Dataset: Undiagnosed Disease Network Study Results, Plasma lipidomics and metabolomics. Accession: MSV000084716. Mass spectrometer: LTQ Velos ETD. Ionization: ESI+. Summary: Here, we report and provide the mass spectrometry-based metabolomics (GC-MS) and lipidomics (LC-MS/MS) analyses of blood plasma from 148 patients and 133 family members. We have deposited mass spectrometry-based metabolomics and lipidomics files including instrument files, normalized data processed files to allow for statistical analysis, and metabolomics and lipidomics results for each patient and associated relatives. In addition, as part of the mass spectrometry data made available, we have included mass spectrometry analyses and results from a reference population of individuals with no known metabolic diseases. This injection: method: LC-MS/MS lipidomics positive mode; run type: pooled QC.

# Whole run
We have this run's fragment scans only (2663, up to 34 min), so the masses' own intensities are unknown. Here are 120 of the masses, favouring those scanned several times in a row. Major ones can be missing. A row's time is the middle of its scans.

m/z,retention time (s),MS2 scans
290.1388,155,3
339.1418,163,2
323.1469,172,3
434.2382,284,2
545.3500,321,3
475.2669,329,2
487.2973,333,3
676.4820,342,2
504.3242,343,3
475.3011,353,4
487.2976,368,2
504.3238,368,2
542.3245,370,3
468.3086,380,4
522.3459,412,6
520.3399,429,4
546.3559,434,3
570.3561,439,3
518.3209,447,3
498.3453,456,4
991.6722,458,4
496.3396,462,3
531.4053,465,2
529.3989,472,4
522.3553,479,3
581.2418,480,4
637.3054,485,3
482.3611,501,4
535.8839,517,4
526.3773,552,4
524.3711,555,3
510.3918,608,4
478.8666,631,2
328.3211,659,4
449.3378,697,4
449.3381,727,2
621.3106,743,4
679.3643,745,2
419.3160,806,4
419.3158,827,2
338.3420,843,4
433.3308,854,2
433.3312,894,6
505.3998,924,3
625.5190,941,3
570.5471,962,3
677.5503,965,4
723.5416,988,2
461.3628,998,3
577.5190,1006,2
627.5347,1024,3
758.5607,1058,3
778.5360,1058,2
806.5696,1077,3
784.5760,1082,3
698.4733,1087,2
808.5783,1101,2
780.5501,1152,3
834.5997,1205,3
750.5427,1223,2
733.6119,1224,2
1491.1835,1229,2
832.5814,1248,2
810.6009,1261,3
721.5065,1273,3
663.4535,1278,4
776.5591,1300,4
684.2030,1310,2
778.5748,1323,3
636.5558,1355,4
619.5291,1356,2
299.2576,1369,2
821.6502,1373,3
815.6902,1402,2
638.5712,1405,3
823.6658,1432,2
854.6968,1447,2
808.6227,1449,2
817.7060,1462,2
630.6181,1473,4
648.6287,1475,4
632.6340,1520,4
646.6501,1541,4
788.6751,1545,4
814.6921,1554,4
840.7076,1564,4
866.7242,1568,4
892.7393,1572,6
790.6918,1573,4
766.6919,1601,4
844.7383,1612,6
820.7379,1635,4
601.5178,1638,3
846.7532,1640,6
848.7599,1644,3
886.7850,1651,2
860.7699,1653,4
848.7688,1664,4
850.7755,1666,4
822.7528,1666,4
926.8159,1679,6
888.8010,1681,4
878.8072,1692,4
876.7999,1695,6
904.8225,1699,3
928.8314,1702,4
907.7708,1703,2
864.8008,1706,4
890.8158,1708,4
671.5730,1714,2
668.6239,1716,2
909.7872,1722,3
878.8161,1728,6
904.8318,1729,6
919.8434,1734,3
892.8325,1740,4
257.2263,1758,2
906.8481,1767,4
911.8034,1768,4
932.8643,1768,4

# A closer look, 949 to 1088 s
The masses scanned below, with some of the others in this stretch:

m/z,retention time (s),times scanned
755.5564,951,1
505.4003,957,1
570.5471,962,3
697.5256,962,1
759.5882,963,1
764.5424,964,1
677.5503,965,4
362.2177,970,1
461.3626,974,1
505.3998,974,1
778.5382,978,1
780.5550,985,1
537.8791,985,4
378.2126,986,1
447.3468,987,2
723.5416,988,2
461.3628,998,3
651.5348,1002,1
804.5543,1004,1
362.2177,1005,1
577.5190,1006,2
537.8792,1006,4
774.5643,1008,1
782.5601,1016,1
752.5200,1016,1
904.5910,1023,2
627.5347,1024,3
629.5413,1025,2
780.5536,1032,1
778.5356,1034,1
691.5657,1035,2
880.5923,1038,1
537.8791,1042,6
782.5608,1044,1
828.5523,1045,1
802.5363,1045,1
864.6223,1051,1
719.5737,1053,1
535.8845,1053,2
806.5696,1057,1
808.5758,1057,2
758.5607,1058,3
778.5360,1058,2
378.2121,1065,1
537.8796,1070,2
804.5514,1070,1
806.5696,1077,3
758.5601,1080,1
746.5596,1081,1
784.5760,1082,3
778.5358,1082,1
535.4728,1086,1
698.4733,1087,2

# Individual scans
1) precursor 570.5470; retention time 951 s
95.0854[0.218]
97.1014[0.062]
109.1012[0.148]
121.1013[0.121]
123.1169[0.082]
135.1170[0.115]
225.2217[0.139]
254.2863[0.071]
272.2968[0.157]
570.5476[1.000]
By mass alone: 135.1170 C10H15+, 123.1169 C9H15+, 121.1013 C9H13+, 109.1012 C8H13+, 97.1014 C7H13+, 95.0854 C7H11+.

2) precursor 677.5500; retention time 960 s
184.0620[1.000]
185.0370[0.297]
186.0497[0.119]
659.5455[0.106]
Ion formula probably C37H76N2O6P+. What was isolated is the M+2 isotope of that ion.

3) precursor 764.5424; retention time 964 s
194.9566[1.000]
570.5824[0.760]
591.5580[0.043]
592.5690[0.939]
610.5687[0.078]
Ion formula probably C40H79NO10P+. A better scan would help confirm this.
Assigned peaks:
  592.5690: C38H74NO3+
  570.5824: C36H76NO3+
  194.9566: C3H2NO7P+•

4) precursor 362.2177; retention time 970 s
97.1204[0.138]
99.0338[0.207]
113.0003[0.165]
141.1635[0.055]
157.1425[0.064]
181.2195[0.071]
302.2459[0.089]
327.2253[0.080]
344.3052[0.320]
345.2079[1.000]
Composition C17H32NO7+; not identified further. A better scan would help confirm this.

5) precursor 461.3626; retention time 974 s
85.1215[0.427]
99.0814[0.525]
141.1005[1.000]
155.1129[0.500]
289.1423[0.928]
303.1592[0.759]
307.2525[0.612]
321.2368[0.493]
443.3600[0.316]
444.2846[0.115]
Ion formula probably C29H49O4+. A better scan would help confirm this. Some main peaks are unassigned, so the spectrum may be mixed.

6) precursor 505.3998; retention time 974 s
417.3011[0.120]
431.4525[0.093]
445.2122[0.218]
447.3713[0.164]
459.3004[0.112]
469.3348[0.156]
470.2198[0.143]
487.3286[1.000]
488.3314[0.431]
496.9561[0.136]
Ion formula probably C30H53N2O4+. A better scan would help confirm this.

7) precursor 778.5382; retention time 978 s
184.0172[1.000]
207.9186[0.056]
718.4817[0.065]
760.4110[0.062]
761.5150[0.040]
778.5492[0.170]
Ion formula probably C44H77NO8P+. A better scan would help confirm this.

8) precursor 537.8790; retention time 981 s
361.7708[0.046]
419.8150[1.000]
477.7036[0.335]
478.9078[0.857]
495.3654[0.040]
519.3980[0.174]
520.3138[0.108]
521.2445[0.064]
Likely inorganic or metal-containing ion. A better scan would help confirm this.

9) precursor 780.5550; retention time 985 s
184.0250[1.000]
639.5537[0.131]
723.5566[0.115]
Likely the lipid PC 36:5 (C44H78NO8P, [M+H]+). A better scan would help confirm this.
Assigned peaks:
  723.5566: C42H78NO6P+•
  184.0250: C7H6NO5+

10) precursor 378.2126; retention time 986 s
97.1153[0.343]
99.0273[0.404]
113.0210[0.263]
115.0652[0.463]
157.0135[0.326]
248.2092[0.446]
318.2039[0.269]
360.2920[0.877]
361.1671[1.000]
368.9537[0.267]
By mass alone: 157.0135 C6H5O5+.

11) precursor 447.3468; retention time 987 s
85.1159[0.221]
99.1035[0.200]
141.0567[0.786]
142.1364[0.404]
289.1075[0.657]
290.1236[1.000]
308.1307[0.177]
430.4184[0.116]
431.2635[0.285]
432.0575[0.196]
Ion formula probably C28H47O4+. A better scan would help confirm this. Some main peaks are unassigned, so the spectrum may be mixed.

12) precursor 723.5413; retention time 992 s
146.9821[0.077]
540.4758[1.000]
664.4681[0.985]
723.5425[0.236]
A weak lead: SM 34:2;O2, C39H77N2O6P, [M+Na]+.
Assigned peaks:
  723.5425: C39H77N2NaO6P+ (precursor)
  664.4681: C36H68NNaO6P+
  146.9821: C2H5NaO4P+

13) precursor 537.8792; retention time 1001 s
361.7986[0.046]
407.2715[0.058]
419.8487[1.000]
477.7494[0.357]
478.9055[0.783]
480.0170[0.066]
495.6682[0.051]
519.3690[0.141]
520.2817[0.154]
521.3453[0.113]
Likely inorganic or metal-containing ion.

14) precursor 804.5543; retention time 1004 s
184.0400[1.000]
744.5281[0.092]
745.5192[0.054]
Likely formula C46H78NO8P ([M+H]+, ion C46H79NO8P+). A better scan would help confirm this.
Assigned peaks:
  745.5192: C44H74O7P+
  184.0400: C11H6NO2+

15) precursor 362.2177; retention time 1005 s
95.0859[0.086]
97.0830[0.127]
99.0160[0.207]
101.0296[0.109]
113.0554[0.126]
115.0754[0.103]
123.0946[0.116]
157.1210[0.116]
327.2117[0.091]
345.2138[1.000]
Composition C17H32NO7+; not identified further. A better scan would help confirm this.
Assigned peaks:
  115.0754: C6H11O2+
  95.0859: C7H11+

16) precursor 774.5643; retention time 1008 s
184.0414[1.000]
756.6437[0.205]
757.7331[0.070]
Ion formula probably C42H81NO9P+. Some main peaks are unassigned, so the spectrum may be mixed.

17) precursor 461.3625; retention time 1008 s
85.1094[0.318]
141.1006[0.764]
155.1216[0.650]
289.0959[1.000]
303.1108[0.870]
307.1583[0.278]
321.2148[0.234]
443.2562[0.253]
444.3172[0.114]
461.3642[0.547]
Ion formula probably C29H49O4+. A better scan would help confirm this. Some main peaks are unassigned, so the spectrum may be mixed.

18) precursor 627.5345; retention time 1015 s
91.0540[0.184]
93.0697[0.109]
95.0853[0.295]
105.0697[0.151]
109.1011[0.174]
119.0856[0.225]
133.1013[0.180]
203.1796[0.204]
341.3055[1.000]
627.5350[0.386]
Ion formula probably C41H71O4+.
Assigned peaks:
  627.5350: C41H71O4+ (precursor)
  341.3055: C21H41O3+
  203.1796: C15H23+
  133.1013: C10H13+
  119.0856: C9H11+
  109.1011: C8H13+
  105.0697: C8H9+
  95.0853: C7H11+
  93.0697: C7H9+
  91.0540: C7H7+

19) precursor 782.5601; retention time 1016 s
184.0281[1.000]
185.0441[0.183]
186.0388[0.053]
Ion formula probably C44H79NO8P+. What was isolated is the M+2 isotope of that ion.

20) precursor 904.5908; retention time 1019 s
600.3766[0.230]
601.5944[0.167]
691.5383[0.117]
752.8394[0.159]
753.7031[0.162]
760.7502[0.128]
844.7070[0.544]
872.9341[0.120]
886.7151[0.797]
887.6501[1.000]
Ion formula probably C47H87NO13P+. Some main peaks are unassigned, so the spectrum may be mixed.

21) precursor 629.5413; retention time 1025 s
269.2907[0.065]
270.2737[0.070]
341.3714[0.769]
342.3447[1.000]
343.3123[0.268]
Ion formula probably C41H71O4+. What was isolated is the M+2 isotope of that ion.

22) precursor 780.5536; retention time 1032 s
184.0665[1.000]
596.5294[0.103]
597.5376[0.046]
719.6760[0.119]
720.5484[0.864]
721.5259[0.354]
Ion formula probably C44H79NO8P+.

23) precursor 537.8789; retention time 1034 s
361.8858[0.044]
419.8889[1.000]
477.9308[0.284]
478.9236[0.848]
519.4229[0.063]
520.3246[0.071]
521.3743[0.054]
Likely inorganic or metal-containing ion.

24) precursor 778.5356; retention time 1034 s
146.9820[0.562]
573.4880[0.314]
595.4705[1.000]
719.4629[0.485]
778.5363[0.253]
Ion formula probably C42H78NNaO8P+.
Assigned peaks:
  778.5363: C42H78NNaO8P+ (precursor)
  719.4629: C39H69NaO8P+
  573.4880: C37H65O4+
  146.9820: C2H5NaO4P+

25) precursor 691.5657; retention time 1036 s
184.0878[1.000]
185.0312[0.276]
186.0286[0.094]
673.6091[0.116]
Likely inorganic or metal-containing ion. A better scan would help confirm this.

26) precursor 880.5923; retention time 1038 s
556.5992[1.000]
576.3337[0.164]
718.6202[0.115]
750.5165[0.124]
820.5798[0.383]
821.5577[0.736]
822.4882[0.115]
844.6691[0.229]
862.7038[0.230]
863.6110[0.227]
Ion formula probably C45H87NO13P+. A better scan would help confirm this.

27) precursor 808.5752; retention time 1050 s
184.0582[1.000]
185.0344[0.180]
Ion formula probably C46H81NO8P+. What was isolated is the M+2 isotope of that ion.

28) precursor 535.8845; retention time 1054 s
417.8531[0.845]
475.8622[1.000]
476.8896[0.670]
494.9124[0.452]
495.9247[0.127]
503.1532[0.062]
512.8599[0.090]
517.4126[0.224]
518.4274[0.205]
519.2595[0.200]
Likely inorganic or metal-containing ion. A better scan would help confirm this.

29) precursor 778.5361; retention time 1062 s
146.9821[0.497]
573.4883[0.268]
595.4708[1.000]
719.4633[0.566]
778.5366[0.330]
Ion formula probably C42H78NNaO8P+. Class: Glycerophospholipids.
Assigned peaks:
  778.5366: C42H78NNaO8P+ (precursor)
  719.4633: C39H69NaO8P+
  573.4883: C37H65O4+
  146.9821: C2H5NaO4P+

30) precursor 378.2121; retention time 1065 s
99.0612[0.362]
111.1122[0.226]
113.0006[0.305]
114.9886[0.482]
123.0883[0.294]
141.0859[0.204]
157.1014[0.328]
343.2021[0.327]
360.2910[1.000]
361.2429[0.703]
Ion formula probably C17H32NO8+. A better scan would help confirm this.

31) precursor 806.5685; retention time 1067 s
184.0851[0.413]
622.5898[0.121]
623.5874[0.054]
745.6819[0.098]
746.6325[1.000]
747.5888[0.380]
Ion formula probably C46H81NO8P+. Some main peaks are unassigned, so the spectrum may be mixed.

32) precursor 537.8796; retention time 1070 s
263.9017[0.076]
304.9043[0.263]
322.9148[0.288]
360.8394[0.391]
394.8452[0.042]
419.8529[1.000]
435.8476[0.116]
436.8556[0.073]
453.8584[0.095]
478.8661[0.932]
Likely inorganic or metal-containing ion.

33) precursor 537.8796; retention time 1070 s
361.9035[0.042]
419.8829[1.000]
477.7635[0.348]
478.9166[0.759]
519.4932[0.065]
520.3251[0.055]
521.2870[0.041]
Likely inorganic or metal-containing ion.

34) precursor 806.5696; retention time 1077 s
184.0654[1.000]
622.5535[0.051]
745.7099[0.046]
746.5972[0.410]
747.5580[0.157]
Likely formula C46H80NO8P ([M+H]+, ion C46H81NO8P+).
Assigned peaks:
  747.5580: C44H78NO6P+•

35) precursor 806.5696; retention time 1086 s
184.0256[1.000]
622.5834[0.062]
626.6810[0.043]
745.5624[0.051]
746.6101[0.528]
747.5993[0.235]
Ion formula probably C46H81NO8P+. A better scan would help confirm this.

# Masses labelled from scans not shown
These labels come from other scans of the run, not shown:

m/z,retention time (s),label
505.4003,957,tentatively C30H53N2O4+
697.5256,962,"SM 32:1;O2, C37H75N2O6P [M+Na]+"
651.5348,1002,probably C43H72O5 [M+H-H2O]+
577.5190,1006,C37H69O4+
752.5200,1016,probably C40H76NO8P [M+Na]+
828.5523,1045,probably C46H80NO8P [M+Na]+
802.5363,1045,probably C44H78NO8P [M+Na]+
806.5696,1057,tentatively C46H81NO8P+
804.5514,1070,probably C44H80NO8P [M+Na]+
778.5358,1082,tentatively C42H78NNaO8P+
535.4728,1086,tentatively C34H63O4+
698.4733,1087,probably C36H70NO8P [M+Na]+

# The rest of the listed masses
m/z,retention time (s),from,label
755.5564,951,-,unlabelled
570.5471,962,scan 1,unlabelled
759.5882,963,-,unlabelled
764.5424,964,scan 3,tentatively C40H79NO10P+
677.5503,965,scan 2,perhaps an isotope peak of C37H76N2O6P+
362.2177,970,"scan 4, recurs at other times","probably C17H32NO7+ (perhaps background, or a peak's tail)"
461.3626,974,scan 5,tentatively C29H49O4+ (the spectrum may be mixed)
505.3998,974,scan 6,tentatively C30H53N2O4+
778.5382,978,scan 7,tentatively C44H77NO8P+
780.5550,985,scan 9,"likely PC 36:5, C44H78NO8P [M+H]+"
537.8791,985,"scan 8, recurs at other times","probably an inorganic or metal-containing ion (perhaps background, or a peak's tail)"
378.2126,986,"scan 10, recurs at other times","unlabelled (perhaps background, or a peak's tail)"
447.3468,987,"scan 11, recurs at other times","tentatively C28H47O4+ (the spectrum may be mixed) (perhaps background, or a peak's tail)"
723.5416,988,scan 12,"tentatively SM 34:2;O2, C39H77N2O6P [M+Na]+"
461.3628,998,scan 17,tentatively C29H49O4+ (the spectrum may be mixed)
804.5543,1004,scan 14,probably C46H78NO8P [M+H]+
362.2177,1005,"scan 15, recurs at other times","probably C17H32NO7+ (perhaps background, or a peak's tail)"
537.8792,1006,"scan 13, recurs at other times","probably an inorganic or metal-containing ion (perhaps background, or a peak's tail)"
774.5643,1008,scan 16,tentatively C42H81NO9P+ (the spectrum may be mixed)
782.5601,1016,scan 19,perhaps an isotope peak of C44H79NO8P+
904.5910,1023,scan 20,tentatively C47H87NO13P+ (the spectrum may be mixed)
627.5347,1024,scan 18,tentatively C41H71O4+
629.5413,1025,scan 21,perhaps an isotope peak of C41H71O4+
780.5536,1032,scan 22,tentatively C44H79NO8P+
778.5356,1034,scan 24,tentatively C42H78NNaO8P+
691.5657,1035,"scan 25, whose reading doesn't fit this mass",unlabelled
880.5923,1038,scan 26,tentatively C45H87NO13P+
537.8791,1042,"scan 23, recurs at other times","probably an inorganic or metal-containing ion (perhaps background, or a peak's tail)"
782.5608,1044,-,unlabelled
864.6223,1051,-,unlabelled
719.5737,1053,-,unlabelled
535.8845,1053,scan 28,probably an inorganic or metal-containing ion
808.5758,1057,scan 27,perhaps an isotope peak of C46H81NO8P+
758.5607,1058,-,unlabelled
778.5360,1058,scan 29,tentatively C42H78NNaO8P+
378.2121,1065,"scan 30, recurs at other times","tentatively C17H32NO8+ (perhaps background, or a peak's tail)"
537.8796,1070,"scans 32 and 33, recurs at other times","probably an inorganic or metal-containing ion (perhaps background, or a peak's tail)"
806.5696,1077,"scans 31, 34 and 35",probably C46H80NO8P [M+H]+
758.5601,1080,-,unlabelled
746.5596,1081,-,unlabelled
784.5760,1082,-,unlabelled